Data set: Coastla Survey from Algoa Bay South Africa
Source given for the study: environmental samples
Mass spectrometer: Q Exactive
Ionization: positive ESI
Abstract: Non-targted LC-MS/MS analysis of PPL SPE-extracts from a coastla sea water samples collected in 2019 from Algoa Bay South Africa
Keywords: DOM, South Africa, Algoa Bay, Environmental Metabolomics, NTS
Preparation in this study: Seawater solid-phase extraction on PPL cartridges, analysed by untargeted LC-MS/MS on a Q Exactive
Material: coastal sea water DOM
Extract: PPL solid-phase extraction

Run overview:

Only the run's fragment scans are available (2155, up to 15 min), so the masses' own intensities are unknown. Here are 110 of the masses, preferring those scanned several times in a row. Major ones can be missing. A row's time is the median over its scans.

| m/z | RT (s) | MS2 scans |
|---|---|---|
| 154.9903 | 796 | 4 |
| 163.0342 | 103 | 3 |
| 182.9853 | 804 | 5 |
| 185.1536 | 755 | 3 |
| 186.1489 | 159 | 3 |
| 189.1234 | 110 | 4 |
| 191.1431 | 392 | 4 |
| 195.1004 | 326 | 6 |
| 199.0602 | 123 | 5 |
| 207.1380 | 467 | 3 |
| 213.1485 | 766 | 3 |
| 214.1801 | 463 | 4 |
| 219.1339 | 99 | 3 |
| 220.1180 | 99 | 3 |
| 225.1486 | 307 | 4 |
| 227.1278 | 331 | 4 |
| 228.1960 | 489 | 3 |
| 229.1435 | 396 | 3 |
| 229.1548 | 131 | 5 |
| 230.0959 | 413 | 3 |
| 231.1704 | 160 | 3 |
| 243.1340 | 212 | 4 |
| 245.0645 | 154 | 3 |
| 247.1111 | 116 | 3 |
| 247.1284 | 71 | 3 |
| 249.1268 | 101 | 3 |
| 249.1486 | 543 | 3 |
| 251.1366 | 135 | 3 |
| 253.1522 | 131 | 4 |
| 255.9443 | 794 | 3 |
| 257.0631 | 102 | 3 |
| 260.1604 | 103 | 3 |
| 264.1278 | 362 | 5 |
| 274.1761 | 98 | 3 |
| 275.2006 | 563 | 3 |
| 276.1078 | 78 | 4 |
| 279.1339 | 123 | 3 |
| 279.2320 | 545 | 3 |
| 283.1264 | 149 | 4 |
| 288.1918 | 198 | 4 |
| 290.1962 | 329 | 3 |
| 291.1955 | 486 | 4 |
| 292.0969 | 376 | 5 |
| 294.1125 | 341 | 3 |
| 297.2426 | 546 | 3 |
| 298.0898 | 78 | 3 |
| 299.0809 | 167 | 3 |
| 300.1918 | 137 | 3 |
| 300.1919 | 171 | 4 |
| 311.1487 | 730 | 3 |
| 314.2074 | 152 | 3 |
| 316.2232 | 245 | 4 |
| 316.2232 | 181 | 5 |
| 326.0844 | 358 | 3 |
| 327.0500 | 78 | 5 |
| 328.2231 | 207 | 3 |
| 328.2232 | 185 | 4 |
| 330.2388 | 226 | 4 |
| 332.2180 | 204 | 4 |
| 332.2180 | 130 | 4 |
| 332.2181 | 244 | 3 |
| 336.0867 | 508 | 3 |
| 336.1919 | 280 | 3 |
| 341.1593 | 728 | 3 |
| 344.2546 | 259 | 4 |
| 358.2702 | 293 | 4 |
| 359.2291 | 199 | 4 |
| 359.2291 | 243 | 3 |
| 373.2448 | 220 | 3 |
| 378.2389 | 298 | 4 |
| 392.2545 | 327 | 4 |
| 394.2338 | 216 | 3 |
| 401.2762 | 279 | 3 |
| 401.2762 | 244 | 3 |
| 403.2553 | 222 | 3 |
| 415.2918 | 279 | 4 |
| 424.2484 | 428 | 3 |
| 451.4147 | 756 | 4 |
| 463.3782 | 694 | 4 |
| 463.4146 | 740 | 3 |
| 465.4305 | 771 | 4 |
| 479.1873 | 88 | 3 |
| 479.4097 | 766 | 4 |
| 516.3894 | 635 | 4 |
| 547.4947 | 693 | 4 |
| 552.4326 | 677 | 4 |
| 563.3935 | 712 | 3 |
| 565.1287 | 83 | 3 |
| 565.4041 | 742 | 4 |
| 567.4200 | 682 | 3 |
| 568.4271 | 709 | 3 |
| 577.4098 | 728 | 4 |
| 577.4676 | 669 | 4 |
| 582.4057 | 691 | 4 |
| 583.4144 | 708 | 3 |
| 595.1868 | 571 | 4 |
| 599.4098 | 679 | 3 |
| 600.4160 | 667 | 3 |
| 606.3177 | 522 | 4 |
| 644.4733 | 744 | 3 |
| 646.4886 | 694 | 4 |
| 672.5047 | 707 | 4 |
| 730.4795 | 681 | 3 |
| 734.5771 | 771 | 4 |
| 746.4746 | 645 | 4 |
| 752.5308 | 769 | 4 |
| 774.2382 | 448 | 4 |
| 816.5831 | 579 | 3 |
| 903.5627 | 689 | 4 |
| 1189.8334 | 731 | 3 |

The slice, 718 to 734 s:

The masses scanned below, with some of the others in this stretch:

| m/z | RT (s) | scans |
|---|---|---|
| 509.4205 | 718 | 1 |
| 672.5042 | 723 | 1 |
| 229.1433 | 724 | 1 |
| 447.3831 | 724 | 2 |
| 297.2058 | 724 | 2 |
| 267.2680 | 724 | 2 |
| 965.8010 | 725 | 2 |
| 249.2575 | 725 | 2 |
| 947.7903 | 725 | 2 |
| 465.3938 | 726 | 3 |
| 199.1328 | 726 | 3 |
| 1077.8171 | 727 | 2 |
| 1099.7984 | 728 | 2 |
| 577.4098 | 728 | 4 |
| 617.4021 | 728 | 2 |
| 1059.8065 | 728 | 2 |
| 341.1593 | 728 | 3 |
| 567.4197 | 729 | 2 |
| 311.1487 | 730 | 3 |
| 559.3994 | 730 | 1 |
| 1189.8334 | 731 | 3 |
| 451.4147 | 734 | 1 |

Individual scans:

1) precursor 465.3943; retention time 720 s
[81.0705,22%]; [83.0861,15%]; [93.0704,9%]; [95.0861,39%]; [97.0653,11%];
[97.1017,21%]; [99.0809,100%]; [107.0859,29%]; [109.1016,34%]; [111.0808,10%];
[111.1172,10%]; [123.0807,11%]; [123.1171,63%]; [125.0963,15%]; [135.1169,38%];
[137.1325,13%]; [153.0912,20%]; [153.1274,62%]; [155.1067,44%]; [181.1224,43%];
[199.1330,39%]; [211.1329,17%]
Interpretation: Tentative composition C29H53O4+. Estimated probability 0.76.
Fragment ions:
211.1329 C12H19O3+
199.1330 C11H19O3+
181.1224 C11H17O2+
155.1067 C9H15O2+
153.1274 C10H17O+
153.0912 C9H13O2+
137.1325 C10H17+
135.1169 C10H15+
125.0963 C8H13O+
123.1171 C9H15+
123.0807 C8H11O+
111.1172 C8H15+
111.0808 C7H11O+
109.1016 C8H13+
107.0859 C8H11+
99.0809 C6H11O+
97.1017 C7H13+
97.0653 C6H9O+
95.0861 C7H11+
93.0704 C7H9+
83.0861 C6H11+
81.0705 C6H9+

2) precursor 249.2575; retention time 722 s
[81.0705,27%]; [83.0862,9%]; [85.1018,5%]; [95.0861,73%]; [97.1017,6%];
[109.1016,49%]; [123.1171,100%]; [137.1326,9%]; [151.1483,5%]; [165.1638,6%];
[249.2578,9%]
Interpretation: The ion is C18H33+. Estimated probability 1.00.
Fragment ions:
249.2578 C18H33+ precursor
165.1638 C12H21+ loss of C6H12
151.1483 C11H19+ loss of C7H14
137.1326 C10H17+
123.1171 C9H15+
109.1016 C8H13+
97.1017 C7H13+
95.0861 C7H11+
85.1018 C6H13+
83.0862 C6H11+
81.0705 C6H9+

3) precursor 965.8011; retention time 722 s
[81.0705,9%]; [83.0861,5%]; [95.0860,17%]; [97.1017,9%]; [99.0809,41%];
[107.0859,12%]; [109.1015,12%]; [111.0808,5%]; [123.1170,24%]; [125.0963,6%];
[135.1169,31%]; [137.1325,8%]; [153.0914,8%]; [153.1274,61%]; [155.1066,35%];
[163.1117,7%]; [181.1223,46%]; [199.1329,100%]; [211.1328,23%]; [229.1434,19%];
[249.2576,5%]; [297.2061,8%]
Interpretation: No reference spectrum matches. Formula: undetermined. Small ions: 163.1117 C11H15O+, 155.1066 C9H15O2+, 153.1274 C10H17O+, 153.0914 C9H13O2+, 137.1325 C10H17+, 135.1169 C10H15+, 125.0963 C8H13O+, 123.1170 C9H15+, 111.0808 C7H11O+, 109.1015 C8H13+, 107.0859 C8H11+, 99.0809 C6H11O+, 97.1017 C7H13+, 95.0860 C7H11+, 83.0861 C6H11+, 81.0705 C6H9+.

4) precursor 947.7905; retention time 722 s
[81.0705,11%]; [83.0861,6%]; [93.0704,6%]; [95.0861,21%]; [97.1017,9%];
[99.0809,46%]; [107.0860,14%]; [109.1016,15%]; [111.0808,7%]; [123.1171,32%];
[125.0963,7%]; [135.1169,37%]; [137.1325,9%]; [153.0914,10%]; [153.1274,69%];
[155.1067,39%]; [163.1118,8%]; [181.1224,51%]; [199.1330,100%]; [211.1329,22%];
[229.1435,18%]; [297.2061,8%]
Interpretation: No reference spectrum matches. Formula: undetermined. Small ions: 163.1118 C11H15O+, 155.1067 C9H15O2+, 153.1274 C10H17O+, 153.0914 C9H13O2+, 137.1325 C10H17+, 135.1169 C10H15+, 125.0963 C8H13O+, 123.1171 C9H15+, 111.0808 C7H11O+, 109.1016 C8H13+, 107.0860 C8H11+, 99.0809 C6H11O+, 97.1017 C7H13+, 95.0861 C7H11+, 93.0704 C7H9+, 83.0861 C6H11+, 81.0705 C6H9+.

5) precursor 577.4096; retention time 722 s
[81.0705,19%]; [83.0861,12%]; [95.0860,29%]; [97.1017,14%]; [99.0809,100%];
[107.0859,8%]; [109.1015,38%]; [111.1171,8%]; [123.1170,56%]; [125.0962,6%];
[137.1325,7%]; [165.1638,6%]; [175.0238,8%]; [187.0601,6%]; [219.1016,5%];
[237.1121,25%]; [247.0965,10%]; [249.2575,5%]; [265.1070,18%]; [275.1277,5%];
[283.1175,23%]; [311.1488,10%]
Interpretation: Likely formula C34H56O7 ([M+H]+, ion C34H57O7+). Estimated probability 0.80.
Fragment ions:
311.1488 C16H23O6+
283.1175 C14H19O6+
275.1277 C16H19O4+
265.1070 C14H17O5+
249.2575 C18H33+
247.0965 C14H15O4+
237.1121 C13H17O4+
219.1016 C13H15O3+
187.0601 C8H11O5+
175.0238 C6H7O6+
165.1638 C12H21+
137.1325 C10H17+
125.0962 C8H13O+
123.1170 C9H15+
111.1171 C8H15+
109.1015 C8H13+
107.0859 C8H11+
99.0809 C6H11O+
97.1017 C7H13+
95.0860 C7H11+
83.0861 C6H11+
81.0705 C6H9+

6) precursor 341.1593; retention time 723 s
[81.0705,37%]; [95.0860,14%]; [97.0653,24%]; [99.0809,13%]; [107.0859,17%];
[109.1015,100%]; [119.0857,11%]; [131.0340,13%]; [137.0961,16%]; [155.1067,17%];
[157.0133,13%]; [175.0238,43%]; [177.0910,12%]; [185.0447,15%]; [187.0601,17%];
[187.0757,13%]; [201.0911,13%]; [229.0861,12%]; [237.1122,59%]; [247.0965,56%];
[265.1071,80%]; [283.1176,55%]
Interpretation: Likely formula C17H24O7 ([M+H]+, ion C17H25O7+). Estimated probability 0.78.
Fragment ions:
283.1176 C14H19O6+ loss of C3H6O
265.1071 C14H17O5+ loss of C3H8O2
247.0965 C14H15O4+
237.1122 C13H17O4+
229.0861 C14H13O3+
187.0757 C12H11O2+
187.0601 C8H11O5+
185.0447 C8H9O5+
177.0910 C11H13O2+
175.0238 C6H7O6+
157.0133 C6H5O5+
155.1067 C9H15O2+
137.0961 C9H13O+
131.0340 C5H7O4+
119.0857 C9H11+
109.1015 C8H13+
107.0859 C8H11+
99.0809 C6H11O+
97.0653 C6H9O+
95.0860 C7H11+
81.0705 C6H9+

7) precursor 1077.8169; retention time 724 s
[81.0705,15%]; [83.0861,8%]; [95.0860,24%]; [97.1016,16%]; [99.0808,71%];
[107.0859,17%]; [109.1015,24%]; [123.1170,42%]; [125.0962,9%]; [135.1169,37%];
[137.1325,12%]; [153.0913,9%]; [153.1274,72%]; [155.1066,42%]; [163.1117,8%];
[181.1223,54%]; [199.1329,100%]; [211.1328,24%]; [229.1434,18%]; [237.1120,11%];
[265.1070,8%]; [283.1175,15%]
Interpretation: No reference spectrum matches. Formula: undetermined. Small ions: 163.1117 C11H15O+, 155.1066 C9H15O2+, 153.1274 C10H17O+, 153.0913 C9H13O2+, 137.1325 C10H17+, 135.1169 C10H15+, 125.0962 C8H13O+, 123.1170 C9H15+, 109.1015 C8H13+, 107.0859 C8H11+, 99.0808 C6H11O+, 97.1016 C7H13+, 95.0860 C7H11+, 83.0861 C6H11+, 81.0705 C6H9+.

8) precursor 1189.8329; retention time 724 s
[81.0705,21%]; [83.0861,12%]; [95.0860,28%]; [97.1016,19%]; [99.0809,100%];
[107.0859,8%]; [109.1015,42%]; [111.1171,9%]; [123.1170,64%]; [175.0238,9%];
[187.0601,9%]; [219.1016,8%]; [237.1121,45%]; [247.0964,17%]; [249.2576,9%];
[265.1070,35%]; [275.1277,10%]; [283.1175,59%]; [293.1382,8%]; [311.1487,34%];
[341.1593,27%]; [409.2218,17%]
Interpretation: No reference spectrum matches. Formula: undetermined. Small ions: 123.1170 C9H15+, 111.1171 C8H15+, 109.1015 C8H13+, 107.0859 C8H11+, 99.0809 C6H11O+, 97.1016 C7H13+, 95.0860 C7H11+, 83.0861 C6H11+, 81.0705 C6H9+.

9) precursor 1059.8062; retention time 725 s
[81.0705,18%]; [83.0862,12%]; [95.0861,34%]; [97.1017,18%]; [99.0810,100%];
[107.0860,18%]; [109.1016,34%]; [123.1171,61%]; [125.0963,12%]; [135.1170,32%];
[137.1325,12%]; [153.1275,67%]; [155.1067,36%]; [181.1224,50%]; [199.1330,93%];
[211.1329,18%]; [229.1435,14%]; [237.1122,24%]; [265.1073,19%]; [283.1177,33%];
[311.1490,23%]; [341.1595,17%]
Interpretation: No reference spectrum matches. Formula: undetermined. Small ions: 155.1067 C9H15O2+, 153.1275 C10H17O+, 137.1325 C10H17+, 135.1170 C10H15+, 125.0963 C8H13O+, 123.1171 C9H15+, 109.1016 C8H13+, 107.0860 C8H11+, 99.0810 C6H11O+, 97.1017 C7H13+, 95.0861 C7H11+, 83.0862 C6H11+, 81.0705 C6H9+.

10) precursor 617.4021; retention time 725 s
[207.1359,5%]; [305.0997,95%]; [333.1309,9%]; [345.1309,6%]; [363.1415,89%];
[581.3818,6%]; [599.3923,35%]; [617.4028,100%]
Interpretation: Likely formula C34H58O8 ([M+Na]+, ion C34H58NaO8+). Estimated probability 0.75.
Fragment ions:
617.4028 C34H58NaO8+ precursor
599.3923 C34H56NaO7+ loss of H2O
363.1415 C17H24NaO7+
345.1309 C17H22NaO6+
333.1309 C16H22NaO6+
305.0997 C14H18NaO6+
207.1359 C11H20NaO2+

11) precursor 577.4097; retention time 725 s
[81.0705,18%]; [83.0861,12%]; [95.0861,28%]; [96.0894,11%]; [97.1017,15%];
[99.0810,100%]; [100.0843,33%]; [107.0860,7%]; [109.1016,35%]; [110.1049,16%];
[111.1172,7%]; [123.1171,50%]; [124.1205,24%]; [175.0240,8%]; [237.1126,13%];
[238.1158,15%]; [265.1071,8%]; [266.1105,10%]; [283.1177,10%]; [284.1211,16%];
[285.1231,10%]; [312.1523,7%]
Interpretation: Likely formula C34H56O7 ([M+H]+, ion C34H57O7+). Estimated probability 0.74.
Fragment ions:
283.1177 C14H19O6+
265.1071 C14H17O5+
237.1126 C13H17O4+
175.0240 C6H7O6+
123.1171 C9H15+
111.1172 C8H15+
109.1016 C8H13+
107.0860 C8H11+
99.0810 C6H11O+
97.1017 C7H13+
95.0861 C7H11+
83.0861 C6H11+
81.0705 C6H9+

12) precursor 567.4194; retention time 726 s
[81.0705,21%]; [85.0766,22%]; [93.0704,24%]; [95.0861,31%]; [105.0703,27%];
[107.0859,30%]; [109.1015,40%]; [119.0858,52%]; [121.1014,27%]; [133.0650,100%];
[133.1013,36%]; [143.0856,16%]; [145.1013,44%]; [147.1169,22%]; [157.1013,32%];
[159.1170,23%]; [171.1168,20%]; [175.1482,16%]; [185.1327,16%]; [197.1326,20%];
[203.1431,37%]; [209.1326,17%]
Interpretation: The ion is C40H55O2+. Estimated probability 0.94. Class: Prenol lipids.
Fragment ions:
209.1326 C16H17+
203.1431 C14H19O+
197.1326 C15H17+
185.1327 C14H17+
175.1482 C13H19+
171.1168 C13H15+
159.1170 C12H15+
157.1013 C12H13+
147.1169 C11H15+
145.1013 C11H13+
143.0856 C11H11+
133.1013 C10H13+
133.0650 C9H9O+
121.1014 C9H13+
119.0858 C9H11+
109.1015 C8H13+
107.0859 C8H11+
105.0703 C8H9+
95.0861 C7H11+
93.0704 C7H9+
81.0705 C6H9+

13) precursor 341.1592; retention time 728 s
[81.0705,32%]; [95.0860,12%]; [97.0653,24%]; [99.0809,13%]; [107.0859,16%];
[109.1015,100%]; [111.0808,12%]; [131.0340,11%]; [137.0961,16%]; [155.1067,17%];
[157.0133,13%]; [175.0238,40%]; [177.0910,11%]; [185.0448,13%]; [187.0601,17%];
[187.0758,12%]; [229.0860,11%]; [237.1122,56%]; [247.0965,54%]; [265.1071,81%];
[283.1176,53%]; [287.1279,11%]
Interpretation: Likely formula C17H24O7 ([M+H]+, ion C17H25O7+). Estimated probability 0.78.
Fragment ions:
287.1279 C17H19O4+ loss of 3 H2O
283.1176 C14H19O6+ loss of C3H6O
265.1071 C14H17O5+ loss of C3H8O2
247.0965 C14H15O4+
237.1122 C13H17O4+
229.0860 C14H13O3+
187.0758 C12H11O2+
187.0601 C8H11O5+
185.0448 C8H9O5+
177.0910 C11H13O2+
175.0238 C6H7O6+
157.0133 C6H5O5+
155.1067 C9H15O2+
137.0961 C9H13O+
131.0340 C5H7O4+
111.0808 C7H11O+
109.1015 C8H13+
107.0859 C8H11+
99.0809 C6H11O+
97.0653 C6H9O+
95.0860 C7H11+
81.0705 C6H9+

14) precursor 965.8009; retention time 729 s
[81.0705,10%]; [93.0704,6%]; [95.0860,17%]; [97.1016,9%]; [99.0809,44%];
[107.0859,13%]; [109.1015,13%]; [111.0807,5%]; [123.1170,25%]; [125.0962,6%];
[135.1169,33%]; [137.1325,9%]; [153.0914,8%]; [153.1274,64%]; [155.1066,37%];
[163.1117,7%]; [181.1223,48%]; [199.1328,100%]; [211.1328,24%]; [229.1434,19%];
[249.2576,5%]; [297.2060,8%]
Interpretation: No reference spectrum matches. Formula: undetermined. Small ions: 163.1117 C11H15O+, 155.1066 C9H15O2+, 153.1274 C10H17O+, 153.0914 C9H13O2+, 137.1325 C10H17+, 135.1169 C10H15+, 125.0962 C8H13O+, 123.1170 C9H15+, 111.0807 C7H11O+, 109.1015 C8H13+, 107.0859 C8H11+, 99.0809 C6H11O+, 97.1016 C7H13+, 95.0860 C7H11+, 93.0704 C7H9+, 81.0705 C6H9+.

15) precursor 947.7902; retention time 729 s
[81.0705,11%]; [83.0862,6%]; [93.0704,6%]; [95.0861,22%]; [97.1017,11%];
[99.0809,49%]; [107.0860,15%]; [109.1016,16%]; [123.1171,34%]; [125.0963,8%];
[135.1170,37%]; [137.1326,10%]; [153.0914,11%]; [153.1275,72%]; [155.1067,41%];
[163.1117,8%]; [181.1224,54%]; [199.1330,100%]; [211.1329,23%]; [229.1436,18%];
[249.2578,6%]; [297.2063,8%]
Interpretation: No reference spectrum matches. Formula: undetermined. Small ions: 163.1117 C11H15O+, 155.1067 C9H15O2+, 153.1275 C10H17O+, 153.0914 C9H13O2+, 137.1326 C10H17+, 135.1170 C10H15+, 125.0963 C8H13O+, 123.1171 C9H15+, 109.1016 C8H13+, 107.0860 C8H11+, 99.0809 C6H11O+, 97.1017 C7H13+, 95.0861 C7H11+, 93.0704 C7H9+, 83.0862 C6H11+, 81.0705 C6H9+.

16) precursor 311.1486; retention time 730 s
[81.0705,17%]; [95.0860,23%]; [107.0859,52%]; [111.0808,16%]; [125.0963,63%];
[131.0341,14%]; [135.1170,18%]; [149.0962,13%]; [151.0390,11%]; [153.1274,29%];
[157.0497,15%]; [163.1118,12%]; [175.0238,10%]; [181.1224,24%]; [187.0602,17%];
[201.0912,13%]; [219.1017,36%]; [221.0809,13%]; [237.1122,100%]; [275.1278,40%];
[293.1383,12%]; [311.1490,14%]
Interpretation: The ion is C16H23O6+. Estimated probability 1.00.
Fragment ions:
311.1490 C16H23O6+ precursor
293.1383 C16H21O5+ loss of H2O
275.1278 C16H19O4+ loss of 2 H2O
237.1122 C13H17O4+ loss of C3H6O2
221.0809 C12H13O4+ loss of C4H10O2
219.1017 C13H15O3+ loss of C3H8O3
201.0912 C13H13O2+
187.0602 C8H11O5+
181.1224 C11H17O2+
175.0238 C6H7O6+
163.1118 C11H15O+
157.0497 C7H9O4+
153.1274 C10H17O+
151.0390 C8H7O3+
149.0962 C10H13O+
135.1170 C10H15+
131.0341 C5H7O4+
125.0963 C8H13O+
111.0808 C7H11O+
107.0859 C8H11+
95.0860 C7H11+
81.0705 C6H9+

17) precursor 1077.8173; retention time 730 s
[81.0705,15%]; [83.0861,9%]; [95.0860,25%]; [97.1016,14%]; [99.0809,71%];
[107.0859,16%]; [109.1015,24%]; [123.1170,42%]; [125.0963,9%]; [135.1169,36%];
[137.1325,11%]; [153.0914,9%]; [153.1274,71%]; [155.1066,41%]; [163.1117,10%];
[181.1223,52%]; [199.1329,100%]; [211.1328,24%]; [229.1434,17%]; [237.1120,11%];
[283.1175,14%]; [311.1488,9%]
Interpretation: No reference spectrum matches. Formula: undetermined. Small ions: 163.1117 C11H15O+, 155.1066 C9H15O2+, 153.1274 C10H17O+, 153.0914 C9H13O2+, 137.1325 C10H17+, 135.1169 C10H15+, 125.0963 C8H13O+, 123.1170 C9H15+, 109.1015 C8H13+, 107.0859 C8H11+, 99.0809 C6H11O+, 97.1016 C7H13+, 95.0860 C7H11+, 83.0861 C6H11+, 81.0705 C6H9+.

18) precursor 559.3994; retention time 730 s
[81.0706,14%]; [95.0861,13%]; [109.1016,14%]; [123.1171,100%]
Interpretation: Tentative composition C34H55O6+. Estimated probability 0.89.
Fragment ions:
123.1171 C9H15+
109.1016 C8H13+
95.0861 C7H11+
81.0706 C6H9+

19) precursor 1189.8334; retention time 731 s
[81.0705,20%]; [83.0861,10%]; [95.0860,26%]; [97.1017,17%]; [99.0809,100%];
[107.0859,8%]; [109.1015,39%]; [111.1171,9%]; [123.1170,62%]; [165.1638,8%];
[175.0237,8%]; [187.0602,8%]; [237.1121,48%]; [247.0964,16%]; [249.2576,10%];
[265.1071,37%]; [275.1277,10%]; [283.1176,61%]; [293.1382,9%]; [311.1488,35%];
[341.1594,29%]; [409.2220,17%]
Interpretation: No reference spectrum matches. Formula: undetermined. Small ions: 165.1638 C12H21+, 123.1170 C9H15+, 111.1171 C8H15+, 109.1015 C8H13+, 107.0859 C8H11+, 99.0809 C6H11O+, 97.1017 C7H13+, 95.0860 C7H11+, 83.0861 C6H11+, 81.0705 C6H9+.

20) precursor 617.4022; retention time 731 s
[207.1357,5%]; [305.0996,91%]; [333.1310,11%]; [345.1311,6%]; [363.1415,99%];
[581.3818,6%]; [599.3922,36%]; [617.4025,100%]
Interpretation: Likely formula C34H58O8 ([M+Na]+, ion C34H58NaO8+). Estimated probability 0.75.
Fragment ions:
617.4025 C34H58NaO8+ precursor
599.3922 C34H56NaO7+ loss of H2O
363.1415 C17H24NaO7+
345.1311 C17H22NaO6+
333.1310 C16H22NaO6+
305.0996 C14H18NaO6+
207.1357 C11H20NaO2+

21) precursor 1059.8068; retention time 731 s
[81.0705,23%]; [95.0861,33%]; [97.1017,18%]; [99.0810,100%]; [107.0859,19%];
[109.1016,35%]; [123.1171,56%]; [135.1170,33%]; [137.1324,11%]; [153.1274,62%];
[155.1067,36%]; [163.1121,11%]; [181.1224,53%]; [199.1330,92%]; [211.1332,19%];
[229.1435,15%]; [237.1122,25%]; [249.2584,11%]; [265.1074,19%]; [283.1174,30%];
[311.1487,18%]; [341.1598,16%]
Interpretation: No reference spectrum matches. Formula: undetermined. Small ions: 163.1121 C11H15O+, 155.1067 C9H15O2+, 153.1274 C10H17O+, 137.1324 C10H17+, 135.1170 C10H15+, 123.1171 C9H15+, 109.1016 C8H13+, 107.0859 C8H11+, 99.0810 C6H11O+, 97.1017 C7H13+, 95.0861 C7H11+, 81.0705 C6H9+.

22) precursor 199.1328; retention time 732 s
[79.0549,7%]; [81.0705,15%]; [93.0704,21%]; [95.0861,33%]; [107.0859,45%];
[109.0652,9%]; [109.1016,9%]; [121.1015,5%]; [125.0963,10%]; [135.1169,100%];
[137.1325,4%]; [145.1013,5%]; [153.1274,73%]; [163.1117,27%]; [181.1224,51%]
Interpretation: The ion is C11H19O3+. Estimated probability 1.00.
Fragment ions:
181.1224 C11H17O2+ loss of H2O
163.1117 C11H15O+ loss of 2 H2O
153.1274 C10H17O+ loss of CH2O2
145.1013 C11H13+ loss of 3 H2O
137.1325 C10H17+ loss of CH2O3
135.1169 C10H15+ loss of CH2O2 + H2O
125.0963 C8H13O+ loss of C3H6O2
121.1015 C9H13+ loss of C2H6O3
109.1016 C8H13+ loss of C3H6O3
109.0652 C7H9O+ loss of C4H10O2
107.0859 C8H11+ loss of C3H8O3
95.0861 C7H11+
93.0704 C7H9+
81.0705 C6H9+
79.0549 C6H7+

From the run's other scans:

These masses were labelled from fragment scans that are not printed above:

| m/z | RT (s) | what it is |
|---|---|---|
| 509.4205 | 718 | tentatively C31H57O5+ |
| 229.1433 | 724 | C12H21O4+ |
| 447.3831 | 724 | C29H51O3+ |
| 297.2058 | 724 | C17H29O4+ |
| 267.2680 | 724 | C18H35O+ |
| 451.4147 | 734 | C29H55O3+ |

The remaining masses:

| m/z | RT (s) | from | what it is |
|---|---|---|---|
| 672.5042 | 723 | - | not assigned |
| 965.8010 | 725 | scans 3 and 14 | not assigned |
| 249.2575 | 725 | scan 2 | C18H33+ |
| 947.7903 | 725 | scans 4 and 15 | not assigned |
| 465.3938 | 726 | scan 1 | tentatively C29H53O4+ |
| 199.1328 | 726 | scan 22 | C11H19O3+ |
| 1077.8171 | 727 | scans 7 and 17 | not assigned |
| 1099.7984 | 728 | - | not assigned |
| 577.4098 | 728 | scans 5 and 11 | probably C34H56O7 [M+H]+ |
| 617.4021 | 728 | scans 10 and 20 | probably C34H58O8 [M+Na]+ |
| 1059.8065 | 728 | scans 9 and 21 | not assigned |
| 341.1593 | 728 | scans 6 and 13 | probably C17H24O7 [M+H]+ |
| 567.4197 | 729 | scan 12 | C40H55O2+ |
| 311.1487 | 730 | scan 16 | C16H23O6+ |
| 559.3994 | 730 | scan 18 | tentatively C34H55O6+ |
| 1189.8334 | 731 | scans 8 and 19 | not assigned |